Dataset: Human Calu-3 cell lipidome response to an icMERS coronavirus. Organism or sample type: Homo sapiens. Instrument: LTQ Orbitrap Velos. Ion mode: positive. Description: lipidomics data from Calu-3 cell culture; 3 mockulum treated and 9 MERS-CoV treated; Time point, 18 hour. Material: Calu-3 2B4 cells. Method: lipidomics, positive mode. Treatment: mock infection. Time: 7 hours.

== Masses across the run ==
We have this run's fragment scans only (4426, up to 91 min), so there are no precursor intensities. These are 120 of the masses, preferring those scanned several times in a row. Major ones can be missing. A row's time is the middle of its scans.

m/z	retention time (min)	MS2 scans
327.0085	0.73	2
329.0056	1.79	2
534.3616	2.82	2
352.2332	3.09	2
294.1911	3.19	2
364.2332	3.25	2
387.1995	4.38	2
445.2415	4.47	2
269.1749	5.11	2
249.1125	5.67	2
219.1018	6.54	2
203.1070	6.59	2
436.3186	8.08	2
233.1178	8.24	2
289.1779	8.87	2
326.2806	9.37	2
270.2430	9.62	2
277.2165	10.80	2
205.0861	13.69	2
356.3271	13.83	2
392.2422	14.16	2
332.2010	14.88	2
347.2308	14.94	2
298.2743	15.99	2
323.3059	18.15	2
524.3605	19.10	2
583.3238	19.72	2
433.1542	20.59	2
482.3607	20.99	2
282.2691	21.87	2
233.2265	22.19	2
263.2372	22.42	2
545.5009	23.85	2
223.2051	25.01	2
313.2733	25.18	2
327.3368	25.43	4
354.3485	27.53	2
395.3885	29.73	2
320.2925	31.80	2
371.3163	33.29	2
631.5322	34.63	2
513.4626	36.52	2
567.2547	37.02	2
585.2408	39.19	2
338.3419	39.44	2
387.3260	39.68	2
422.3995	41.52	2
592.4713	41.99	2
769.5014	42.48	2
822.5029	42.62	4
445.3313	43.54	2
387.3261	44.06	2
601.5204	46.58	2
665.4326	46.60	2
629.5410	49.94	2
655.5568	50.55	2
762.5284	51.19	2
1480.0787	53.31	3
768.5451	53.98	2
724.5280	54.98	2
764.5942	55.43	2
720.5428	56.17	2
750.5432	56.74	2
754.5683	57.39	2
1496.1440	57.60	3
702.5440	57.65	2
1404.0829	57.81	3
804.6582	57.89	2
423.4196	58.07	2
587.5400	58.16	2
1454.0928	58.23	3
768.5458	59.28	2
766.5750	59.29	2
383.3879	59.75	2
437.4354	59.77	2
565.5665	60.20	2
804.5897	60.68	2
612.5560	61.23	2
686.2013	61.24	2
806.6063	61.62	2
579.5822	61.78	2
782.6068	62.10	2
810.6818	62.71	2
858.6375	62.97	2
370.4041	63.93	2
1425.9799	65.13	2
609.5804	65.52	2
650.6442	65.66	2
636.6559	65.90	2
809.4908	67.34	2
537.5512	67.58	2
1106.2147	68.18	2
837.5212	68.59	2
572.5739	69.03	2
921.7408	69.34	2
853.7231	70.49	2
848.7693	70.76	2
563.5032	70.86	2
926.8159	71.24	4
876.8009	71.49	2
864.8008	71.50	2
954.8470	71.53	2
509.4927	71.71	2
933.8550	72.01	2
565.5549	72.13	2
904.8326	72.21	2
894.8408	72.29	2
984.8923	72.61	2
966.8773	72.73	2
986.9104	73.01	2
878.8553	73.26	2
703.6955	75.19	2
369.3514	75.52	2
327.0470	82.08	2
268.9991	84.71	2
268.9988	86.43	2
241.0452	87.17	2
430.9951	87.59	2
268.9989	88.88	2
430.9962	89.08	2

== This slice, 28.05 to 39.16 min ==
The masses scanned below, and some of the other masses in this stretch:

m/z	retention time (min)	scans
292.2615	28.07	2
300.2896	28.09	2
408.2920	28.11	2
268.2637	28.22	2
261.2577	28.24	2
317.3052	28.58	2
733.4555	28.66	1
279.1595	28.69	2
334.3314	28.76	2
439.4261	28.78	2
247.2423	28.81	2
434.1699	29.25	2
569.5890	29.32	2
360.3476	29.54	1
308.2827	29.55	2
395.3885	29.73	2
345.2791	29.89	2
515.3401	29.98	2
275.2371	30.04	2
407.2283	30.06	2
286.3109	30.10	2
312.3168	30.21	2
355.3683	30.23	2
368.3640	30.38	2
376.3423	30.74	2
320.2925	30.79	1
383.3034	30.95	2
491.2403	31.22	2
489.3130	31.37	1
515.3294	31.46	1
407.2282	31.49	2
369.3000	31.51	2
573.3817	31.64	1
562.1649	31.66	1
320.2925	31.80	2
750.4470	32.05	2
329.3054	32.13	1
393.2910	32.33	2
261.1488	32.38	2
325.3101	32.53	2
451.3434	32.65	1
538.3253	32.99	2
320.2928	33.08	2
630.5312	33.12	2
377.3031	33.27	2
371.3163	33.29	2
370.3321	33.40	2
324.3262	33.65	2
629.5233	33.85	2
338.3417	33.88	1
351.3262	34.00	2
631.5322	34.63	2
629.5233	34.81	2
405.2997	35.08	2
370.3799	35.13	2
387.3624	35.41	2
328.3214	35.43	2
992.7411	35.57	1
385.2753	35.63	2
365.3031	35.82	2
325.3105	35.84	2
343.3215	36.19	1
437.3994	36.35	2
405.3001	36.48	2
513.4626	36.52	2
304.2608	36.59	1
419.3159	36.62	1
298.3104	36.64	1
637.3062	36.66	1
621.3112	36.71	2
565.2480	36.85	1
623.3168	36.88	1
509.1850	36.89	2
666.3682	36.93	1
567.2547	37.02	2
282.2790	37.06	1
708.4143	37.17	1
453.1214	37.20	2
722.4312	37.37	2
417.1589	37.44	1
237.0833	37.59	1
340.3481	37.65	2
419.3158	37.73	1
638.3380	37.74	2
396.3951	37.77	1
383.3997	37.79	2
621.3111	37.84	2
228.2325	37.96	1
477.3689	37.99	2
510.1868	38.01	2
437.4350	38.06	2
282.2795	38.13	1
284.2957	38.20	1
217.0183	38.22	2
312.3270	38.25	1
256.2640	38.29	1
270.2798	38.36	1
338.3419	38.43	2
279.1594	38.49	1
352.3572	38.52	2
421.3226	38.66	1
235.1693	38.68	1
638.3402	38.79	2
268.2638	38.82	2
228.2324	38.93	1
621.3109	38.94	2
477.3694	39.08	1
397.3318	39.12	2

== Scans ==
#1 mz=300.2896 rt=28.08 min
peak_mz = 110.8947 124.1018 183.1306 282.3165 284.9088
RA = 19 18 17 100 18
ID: Composition C18H38NO2+; not identified further.

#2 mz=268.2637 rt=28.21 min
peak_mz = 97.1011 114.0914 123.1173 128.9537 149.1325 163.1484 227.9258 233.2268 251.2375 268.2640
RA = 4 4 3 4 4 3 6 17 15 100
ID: Tentatively the lipid FA 17:1 amide (C17H33NO, [M+H]+). (p = 0.56).
Peak assignments: 268.2640: C17H34NO+ (precursor); 251.2375: C17H31O+ (loss of NH3); 233.2268: C17H29+ (loss of H2O + NH3); 123.1173: C9H15+; 114.0914: C6H12NO+; 97.1011: C7H13+

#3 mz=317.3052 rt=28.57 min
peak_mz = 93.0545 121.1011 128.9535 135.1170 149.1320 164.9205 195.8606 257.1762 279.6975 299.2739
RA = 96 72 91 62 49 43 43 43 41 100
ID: Best ion formula, uncertain: C19H41O3+.

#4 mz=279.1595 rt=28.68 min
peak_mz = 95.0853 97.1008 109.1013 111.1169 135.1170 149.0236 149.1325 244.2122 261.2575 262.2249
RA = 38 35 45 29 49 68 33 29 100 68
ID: C16H23O4+; most likely C16H22O4 as [M+H]+. No structure assigned. (p = 0.93). Class: Benzene and substituted derivatives.
Peak assignments: 149.1325: C11H17+; 149.0236: C8H5O3+; 135.1170: C10H15+; 111.1169: C8H15+; 109.1013: C8H13+; 97.1008: C7H13+; 95.0853: C7H11+

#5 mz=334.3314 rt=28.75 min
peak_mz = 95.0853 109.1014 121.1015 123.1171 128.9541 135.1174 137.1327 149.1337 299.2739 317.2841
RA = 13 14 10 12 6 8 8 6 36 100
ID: Best ion formula, uncertain: C19H44NO3+. Another ion of the same compound would help confirm this.

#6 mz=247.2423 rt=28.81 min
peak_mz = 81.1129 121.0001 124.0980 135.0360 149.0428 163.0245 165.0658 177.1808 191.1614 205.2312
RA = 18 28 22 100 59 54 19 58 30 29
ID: Composition C18H31+; not identified further. A better scan would help confirm this. Much of the strong signal is not assigned to this ion.

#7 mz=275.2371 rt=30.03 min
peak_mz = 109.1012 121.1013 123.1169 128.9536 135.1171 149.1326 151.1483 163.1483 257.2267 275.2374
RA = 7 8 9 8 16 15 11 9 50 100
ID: C19H31O+; most likely C19H30O as [M+H]+. No structure assigned. (p = 0.80).
Peak assignments: 275.2374: C19H31O+ (precursor); 257.2267: C19H29+ (loss of H2O); 163.1483: C12H19+; 151.1483: C11H19+; 149.1326: C11H17+; 135.1171: C10H15+; 123.1169: C9H15+; 121.1013: C9H13+; 109.1012: C8H13+

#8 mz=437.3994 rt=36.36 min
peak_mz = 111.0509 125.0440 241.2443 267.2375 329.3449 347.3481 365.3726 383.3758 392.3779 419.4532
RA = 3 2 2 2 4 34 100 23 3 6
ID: Best ion formula, uncertain: C28H53O3+. A better scan would help confirm this. Much of the strong signal is not assigned to this ion.

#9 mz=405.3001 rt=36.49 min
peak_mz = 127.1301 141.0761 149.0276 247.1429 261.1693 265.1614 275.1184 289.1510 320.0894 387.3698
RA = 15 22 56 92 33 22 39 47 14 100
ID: Best ion formula, uncertain: C25H41O4+. A better scan would help confirm this. Much of the strong signal is not assigned to this ion.

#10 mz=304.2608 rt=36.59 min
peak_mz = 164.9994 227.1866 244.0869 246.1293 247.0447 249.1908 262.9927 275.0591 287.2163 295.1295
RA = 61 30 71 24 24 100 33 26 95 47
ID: Best ion formula, uncertain: C18H35NNaO+. Another ion of the same compound would help confirm this. Much of the strong signal is not assigned to this ion.

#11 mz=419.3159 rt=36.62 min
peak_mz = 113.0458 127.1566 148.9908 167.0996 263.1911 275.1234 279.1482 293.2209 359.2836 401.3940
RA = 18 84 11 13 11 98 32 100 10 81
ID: Best ion formula, uncertain: C26H43O4+. A better scan would help confirm this. Much of the strong signal is not assigned to this ion.

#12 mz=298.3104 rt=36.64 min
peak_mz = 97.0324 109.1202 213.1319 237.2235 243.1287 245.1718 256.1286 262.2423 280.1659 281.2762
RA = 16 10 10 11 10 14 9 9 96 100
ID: Best ion formula, uncertain: C19H40NO+.

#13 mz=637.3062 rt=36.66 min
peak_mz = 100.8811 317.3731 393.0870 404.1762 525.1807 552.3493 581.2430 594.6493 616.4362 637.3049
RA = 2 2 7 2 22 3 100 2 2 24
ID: [M+H]+ of C33H50O8P2; best candidate, uncertain: CC(C)(C)c1ccc(OP2(=O)OCC3(CO2)COP(=O)(Oc2ccc(C(C)(C)C)cc2C(C)(C)C)OC3)c(C(C)(C)C)c1. A better scan would help confirm this. (p = 0.60).
Peak assignments: 637.3049: C33H51O8P2+ (precursor); 581.2430: C29H43O8P2+ (loss of C4H8); 525.1807: C25H35O8P2+; 393.0870: C15H23O8P2+
Structure candidates for C33H50O8P2 [M+H]+, most likely first: CC(C)(C)c1ccc(OP2(=O)OCC3(CO2)COP(=O)(Oc2ccc(C(C)(C)C)cc2C(C)(C)C)OC3)c(C(C)(C)C)c1 (0.60); not listed (0.40)

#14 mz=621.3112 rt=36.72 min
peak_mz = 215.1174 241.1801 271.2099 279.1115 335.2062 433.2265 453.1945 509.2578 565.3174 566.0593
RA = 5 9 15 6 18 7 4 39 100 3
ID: Composition C33H51O7P2+; not identified further. A better scan would help confirm this.

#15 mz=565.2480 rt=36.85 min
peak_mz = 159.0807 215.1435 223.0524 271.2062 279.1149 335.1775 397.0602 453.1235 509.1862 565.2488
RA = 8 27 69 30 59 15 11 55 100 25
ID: Best ion formula, uncertain: C29H43O7P2+. (p = 0.58).
Peak assignments: 565.2488: C29H43O7P2+ (precursor); 509.1862: C25H35O7P2+ (loss of C4H8); 453.1235: C21H27O7P2+; 397.0602: C17H19O7P2+; 335.1775: C19H28O3P+; 279.1149: C15H20O3P+; 271.2062: C19H27O+; 223.0524: C11H12O3P+; 215.1435: C15H19O+; 159.0807: C11H11O+

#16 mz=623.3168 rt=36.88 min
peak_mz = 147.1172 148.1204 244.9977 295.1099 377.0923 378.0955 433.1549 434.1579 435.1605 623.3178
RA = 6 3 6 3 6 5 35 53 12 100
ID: Best ion formula, uncertain: C33H51O7P2+. The selected precursor is its M+2 isotope peak.

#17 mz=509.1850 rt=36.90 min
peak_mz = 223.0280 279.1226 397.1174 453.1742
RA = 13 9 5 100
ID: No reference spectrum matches. Formula candidates: C26H29N4O5S+ 0.10.

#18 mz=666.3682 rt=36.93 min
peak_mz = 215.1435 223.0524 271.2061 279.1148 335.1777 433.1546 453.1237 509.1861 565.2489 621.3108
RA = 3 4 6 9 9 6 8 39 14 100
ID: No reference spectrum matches. Formula candidates: C35H58NO7P2+ 0.48. Neutral losses: C2H7N to 621.3108.

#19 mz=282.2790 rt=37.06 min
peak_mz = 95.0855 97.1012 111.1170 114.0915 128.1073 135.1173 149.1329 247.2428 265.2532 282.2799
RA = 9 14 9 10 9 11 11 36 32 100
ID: Tentatively the lipid FA 18:1 amide (C18H35NO, [M+H]+). (p = 0.61).
Peak assignments: 282.2799: C18H36NO+ (precursor); 265.2532: C18H33O+ (loss of NH3); 247.2428: C18H31+ (loss of H2O + NH3); 149.1329: C11H17+; 135.1173: C10H15+; 128.1073: C7H14NO+; 114.0915: C6H12NO+; 111.1170: C8H15+; 97.1012: C7H13+; 95.0855: C7H11+

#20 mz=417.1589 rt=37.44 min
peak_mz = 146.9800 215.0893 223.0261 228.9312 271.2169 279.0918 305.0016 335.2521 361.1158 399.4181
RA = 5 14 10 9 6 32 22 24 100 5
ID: Best ion formula, uncertain: C19H31O6P2+. A better scan would help confirm this. Much of the strong signal is not assigned to this ion.

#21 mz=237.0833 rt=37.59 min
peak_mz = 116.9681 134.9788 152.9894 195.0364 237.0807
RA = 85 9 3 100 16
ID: Likely inorganic or metal-containing ion. (p = 0.93)

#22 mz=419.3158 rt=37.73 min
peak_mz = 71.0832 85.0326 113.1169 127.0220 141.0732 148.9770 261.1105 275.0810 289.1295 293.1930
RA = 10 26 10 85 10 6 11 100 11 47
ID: Composition C26H43O4+; not identified further. A better scan would help confirm this. Much of the strong signal is not assigned to this ion.

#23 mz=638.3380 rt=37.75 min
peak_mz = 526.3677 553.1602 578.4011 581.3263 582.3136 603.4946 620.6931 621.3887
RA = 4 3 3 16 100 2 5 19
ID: Best ion formula, uncertain: C33H54NO7P2+. Another ion of the same compound would help confirm this. (p = 0.85).
Peak assignments: 582.3136: C30H50NO6P2+ (loss of C3H4O)

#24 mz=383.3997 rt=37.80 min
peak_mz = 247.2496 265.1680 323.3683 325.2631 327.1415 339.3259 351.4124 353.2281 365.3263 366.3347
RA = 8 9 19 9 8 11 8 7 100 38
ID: Best ion formula, uncertain: C24H51N2O+. A better scan would help confirm this.

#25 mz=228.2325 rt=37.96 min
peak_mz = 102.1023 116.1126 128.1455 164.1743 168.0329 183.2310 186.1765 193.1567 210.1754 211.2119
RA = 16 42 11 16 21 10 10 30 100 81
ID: Best ion formula, uncertain: C14H30NO+. A better scan would help confirm this.

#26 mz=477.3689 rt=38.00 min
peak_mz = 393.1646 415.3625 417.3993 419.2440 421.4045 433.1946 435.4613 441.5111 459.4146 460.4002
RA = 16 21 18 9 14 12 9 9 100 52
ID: Best ion formula, uncertain: C28H49N2O4+. A better scan would help confirm this.

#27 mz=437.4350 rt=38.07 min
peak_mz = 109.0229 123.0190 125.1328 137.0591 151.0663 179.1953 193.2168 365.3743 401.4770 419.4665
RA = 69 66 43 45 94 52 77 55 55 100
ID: Composition C29H57O2+; not identified further. A better scan would help confirm this. Much of the strong signal is not assigned to this ion.

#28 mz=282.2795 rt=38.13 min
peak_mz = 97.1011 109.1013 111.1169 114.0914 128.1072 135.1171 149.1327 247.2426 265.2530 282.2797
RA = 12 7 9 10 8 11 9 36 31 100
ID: Tentatively the lipid FA 18:1 amide (C18H35NO, [M+H]+). (p = 0.61).
Peak assignments: 282.2797: C18H36NO+ (precursor); 265.2530: C18H33O+ (loss of NH3); 247.2426: C18H31+ (loss of H2O + NH3); 149.1327: C11H17+; 135.1171: C10H15+; 128.1072: C7H14NO+; 114.0914: C6H12NO+; 111.1169: C8H15+; 109.1013: C8H13+; 97.1011: C7H13+

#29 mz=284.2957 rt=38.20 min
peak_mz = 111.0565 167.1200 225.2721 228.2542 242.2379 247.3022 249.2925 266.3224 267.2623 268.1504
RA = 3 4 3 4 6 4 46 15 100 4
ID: Best ion formula, uncertain: C18H38NO+. A better scan would help confirm this. Much of the strong signal is not assigned to this ion.

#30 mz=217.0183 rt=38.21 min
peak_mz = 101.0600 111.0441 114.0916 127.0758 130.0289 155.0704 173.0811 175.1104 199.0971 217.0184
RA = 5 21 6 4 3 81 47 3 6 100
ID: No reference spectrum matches. Formula: undetermined. Fragments with one fitting formula: 111.0441 C6H7O2+.

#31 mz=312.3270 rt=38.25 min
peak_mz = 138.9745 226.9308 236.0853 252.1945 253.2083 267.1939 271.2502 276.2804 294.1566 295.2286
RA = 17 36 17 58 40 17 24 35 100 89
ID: Best ion formula, uncertain: C20H42NO+. A better scan would help confirm this.

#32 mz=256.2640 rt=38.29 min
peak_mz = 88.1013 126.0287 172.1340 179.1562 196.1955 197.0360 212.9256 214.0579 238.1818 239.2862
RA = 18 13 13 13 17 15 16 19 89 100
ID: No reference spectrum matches. Formula: undetermined.

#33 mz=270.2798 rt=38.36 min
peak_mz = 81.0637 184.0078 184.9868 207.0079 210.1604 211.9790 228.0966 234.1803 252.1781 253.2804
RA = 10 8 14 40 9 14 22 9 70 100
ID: Composition C17H36NO+; not identified further. A better scan would help confirm this.

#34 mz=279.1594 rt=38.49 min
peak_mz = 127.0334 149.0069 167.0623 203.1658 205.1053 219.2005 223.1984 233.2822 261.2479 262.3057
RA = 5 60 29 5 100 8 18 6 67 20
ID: Composition C16H23O4+; not identified further. A better scan would help confirm this. Much of the strong signal is not assigned to this ion.

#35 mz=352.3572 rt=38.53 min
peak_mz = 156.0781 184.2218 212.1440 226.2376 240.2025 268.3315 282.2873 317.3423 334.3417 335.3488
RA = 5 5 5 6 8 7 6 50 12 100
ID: Composition C23H46NO+; not identified further. A better scan would help confirm this. Much of the strong signal is not assigned to this ion.

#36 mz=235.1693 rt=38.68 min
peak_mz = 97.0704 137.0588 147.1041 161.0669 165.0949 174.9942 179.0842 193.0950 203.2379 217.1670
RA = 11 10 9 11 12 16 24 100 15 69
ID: Best ion formula, uncertain: C15H23O2+. A better scan would help confirm this. Much of the strong signal is not assigned to this ion.

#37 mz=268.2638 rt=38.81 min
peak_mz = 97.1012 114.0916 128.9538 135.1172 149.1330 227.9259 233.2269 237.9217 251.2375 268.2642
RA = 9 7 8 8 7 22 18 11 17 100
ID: Composition C17H34NO+; not identified further. (p = 0.97).
Peak assignments: 268.2642: C17H34NO+ (precursor); 251.2375: C17H31O+ (loss of NH3); 233.2269: C17H29+ (loss of H2O + NH3); 135.1172: C10H15+; 114.0916: C6H12NO+; 97.1012: C7H13+

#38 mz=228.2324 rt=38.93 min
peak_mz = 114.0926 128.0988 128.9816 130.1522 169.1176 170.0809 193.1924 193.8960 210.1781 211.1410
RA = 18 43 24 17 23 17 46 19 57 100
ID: Best ion formula, uncertain: C14H30NO+.

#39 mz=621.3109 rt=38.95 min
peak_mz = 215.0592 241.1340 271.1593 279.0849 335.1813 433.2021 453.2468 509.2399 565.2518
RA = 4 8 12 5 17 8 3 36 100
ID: Composition C33H51O7P2+; not identified further. A better scan would help confirm this.

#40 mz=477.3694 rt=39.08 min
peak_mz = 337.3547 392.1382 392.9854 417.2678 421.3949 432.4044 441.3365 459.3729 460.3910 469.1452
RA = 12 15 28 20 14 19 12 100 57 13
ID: Best ion formula, uncertain: C28H49N2O4+. A better scan would help confirm this. Much of the strong signal is not assigned to this ion.

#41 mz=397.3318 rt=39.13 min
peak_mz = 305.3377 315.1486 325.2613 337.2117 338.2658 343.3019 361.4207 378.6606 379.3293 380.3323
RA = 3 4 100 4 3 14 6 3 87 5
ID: Composition C24H45O4+; not identified further. A better scan would help confirm this. Much of the strong signal is not assigned to this ion.

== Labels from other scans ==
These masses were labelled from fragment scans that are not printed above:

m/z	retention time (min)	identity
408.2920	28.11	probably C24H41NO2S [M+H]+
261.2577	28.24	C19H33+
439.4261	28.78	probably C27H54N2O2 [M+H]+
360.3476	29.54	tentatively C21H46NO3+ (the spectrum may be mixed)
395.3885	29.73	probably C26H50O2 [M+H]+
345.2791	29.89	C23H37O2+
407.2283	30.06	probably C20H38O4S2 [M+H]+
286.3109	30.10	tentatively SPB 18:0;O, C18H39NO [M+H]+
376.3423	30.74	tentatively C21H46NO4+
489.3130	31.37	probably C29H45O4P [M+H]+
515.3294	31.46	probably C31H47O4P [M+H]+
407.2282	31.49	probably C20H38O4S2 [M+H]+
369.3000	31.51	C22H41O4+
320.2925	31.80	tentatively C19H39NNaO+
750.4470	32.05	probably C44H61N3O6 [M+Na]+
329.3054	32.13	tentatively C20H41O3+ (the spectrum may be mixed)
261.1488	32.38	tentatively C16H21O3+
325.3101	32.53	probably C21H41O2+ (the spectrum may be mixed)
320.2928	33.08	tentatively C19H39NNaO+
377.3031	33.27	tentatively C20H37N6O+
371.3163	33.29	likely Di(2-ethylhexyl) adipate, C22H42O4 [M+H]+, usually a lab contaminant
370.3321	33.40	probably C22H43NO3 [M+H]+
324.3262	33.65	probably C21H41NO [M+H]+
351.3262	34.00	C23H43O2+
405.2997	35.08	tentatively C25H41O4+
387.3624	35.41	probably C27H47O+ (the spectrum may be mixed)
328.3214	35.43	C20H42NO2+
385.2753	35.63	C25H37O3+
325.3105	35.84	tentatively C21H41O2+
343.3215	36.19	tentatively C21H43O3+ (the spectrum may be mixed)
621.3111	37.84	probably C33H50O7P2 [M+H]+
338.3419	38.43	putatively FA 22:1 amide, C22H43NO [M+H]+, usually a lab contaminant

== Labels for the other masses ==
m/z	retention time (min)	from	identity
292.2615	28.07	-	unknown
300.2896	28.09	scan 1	probably C18H38NO2+
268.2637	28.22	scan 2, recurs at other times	tentatively FA 17:1 amide, C17H33NO [M+H]+, usually a lab contaminant (perhaps background, or a peak's tail)
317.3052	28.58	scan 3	tentatively C19H41O3+
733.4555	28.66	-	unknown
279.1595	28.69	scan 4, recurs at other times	probably C16H22O4 [M+H]+ (perhaps background, or a peak's tail)
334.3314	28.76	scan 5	tentatively C19H44NO3+
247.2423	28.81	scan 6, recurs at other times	probably C18H31+ (the spectrum may be mixed) (perhaps background, or a peak's tail)
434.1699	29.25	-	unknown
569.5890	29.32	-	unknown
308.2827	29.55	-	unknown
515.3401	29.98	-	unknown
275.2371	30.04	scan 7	probably C19H30O [M+H]+
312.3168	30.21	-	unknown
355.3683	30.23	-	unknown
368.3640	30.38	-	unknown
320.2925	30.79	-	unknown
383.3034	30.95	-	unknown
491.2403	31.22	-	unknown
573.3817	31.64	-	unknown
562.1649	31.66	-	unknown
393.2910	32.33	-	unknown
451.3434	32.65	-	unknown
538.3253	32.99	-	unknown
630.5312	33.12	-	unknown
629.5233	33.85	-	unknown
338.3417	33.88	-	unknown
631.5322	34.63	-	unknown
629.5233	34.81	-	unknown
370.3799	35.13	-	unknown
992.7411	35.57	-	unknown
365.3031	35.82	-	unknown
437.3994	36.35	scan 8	tentatively C28H53O3+ (the spectrum may be mixed)
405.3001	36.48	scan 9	tentatively C25H41O4+ (the spectrum may be mixed)
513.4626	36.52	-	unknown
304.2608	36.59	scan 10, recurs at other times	tentatively C18H35NNaO+ (the spectrum may be mixed) (perhaps background, or a peak's tail)
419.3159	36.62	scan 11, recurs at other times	tentatively C26H43O4+ (the spectrum may be mixed) (perhaps background, or a peak's tail)
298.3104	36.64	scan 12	tentatively C19H40NO+
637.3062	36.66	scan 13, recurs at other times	tentatively CC(C)(C)c1ccc(OP2(=O)OCC3(CO2)COP(=O)(Oc2ccc(C(C)(C)C)cc2C(C)(C)C)OC3)c(C(C)(C)C)c1, C33H50O8P2 [M+H]+, usually a lab contaminant (perhaps background, or a peak's tail)
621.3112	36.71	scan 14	probably C33H51O7P2+
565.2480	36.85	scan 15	tentatively C29H43O7P2+
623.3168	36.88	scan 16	perhaps an isotope peak of C33H51O7P2+
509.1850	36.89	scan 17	unknown
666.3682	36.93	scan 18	unknown
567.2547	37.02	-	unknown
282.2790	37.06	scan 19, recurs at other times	tentatively FA 18:1 amide, C18H35NO [M+H]+, usually a lab contaminant (perhaps background, or a peak's tail)
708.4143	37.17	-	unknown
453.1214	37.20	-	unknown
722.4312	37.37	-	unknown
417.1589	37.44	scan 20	tentatively C19H31O6P2+ (the spectrum may be mixed)
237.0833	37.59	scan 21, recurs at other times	probably an inorganic or metal-containing ion (perhaps background, or a peak's tail)
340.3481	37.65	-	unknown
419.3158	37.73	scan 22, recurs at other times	probably C26H43O4+ (the spectrum may be mixed) (perhaps background, or a peak's tail)
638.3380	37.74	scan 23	tentatively C33H54NO7P2+
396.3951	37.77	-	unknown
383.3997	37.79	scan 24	tentatively C24H51N2O+
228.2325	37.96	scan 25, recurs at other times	tentatively C14H30NO+ (perhaps background, or a peak's tail)
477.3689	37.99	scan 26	tentatively C28H49N2O4+
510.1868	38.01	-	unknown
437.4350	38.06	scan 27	probably C29H57O2+ (the spectrum may be mixed)
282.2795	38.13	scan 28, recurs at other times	tentatively FA 18:1 amide, C18H35NO [M+H]+, usually a lab contaminant (perhaps background, or a peak's tail)
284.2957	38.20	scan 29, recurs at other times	tentatively C18H38NO+ (the spectrum may be mixed) (perhaps background, or a peak's tail)
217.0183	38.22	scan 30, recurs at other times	unknown (perhaps background, or a peak's tail)
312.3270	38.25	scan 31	tentatively C20H42NO+
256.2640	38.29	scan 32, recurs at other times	unknown (perhaps background, or a peak's tail)
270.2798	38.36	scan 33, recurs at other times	probably C17H36NO+ (perhaps background, or a peak's tail)
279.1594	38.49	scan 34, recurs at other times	probably C16H23O4+ (the spectrum may be mixed) (perhaps background, or a peak's tail)
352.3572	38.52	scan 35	probably C23H46NO+ (the spectrum may be mixed)
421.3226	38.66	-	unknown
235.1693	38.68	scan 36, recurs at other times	tentatively C15H23O2+ (the spectrum may be mixed) (perhaps background, or a peak's tail)
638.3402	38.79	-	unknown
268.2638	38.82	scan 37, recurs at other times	C17H34NO+ (perhaps background, or a peak's tail)
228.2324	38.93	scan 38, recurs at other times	tentatively C14H30NO+ (perhaps background, or a peak's tail)
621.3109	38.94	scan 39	probably C33H51O7P2+
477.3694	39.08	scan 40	tentatively C28H49N2O4+ (the spectrum may be mixed)
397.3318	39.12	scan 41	probably C24H45O4+ (the spectrum may be mixed)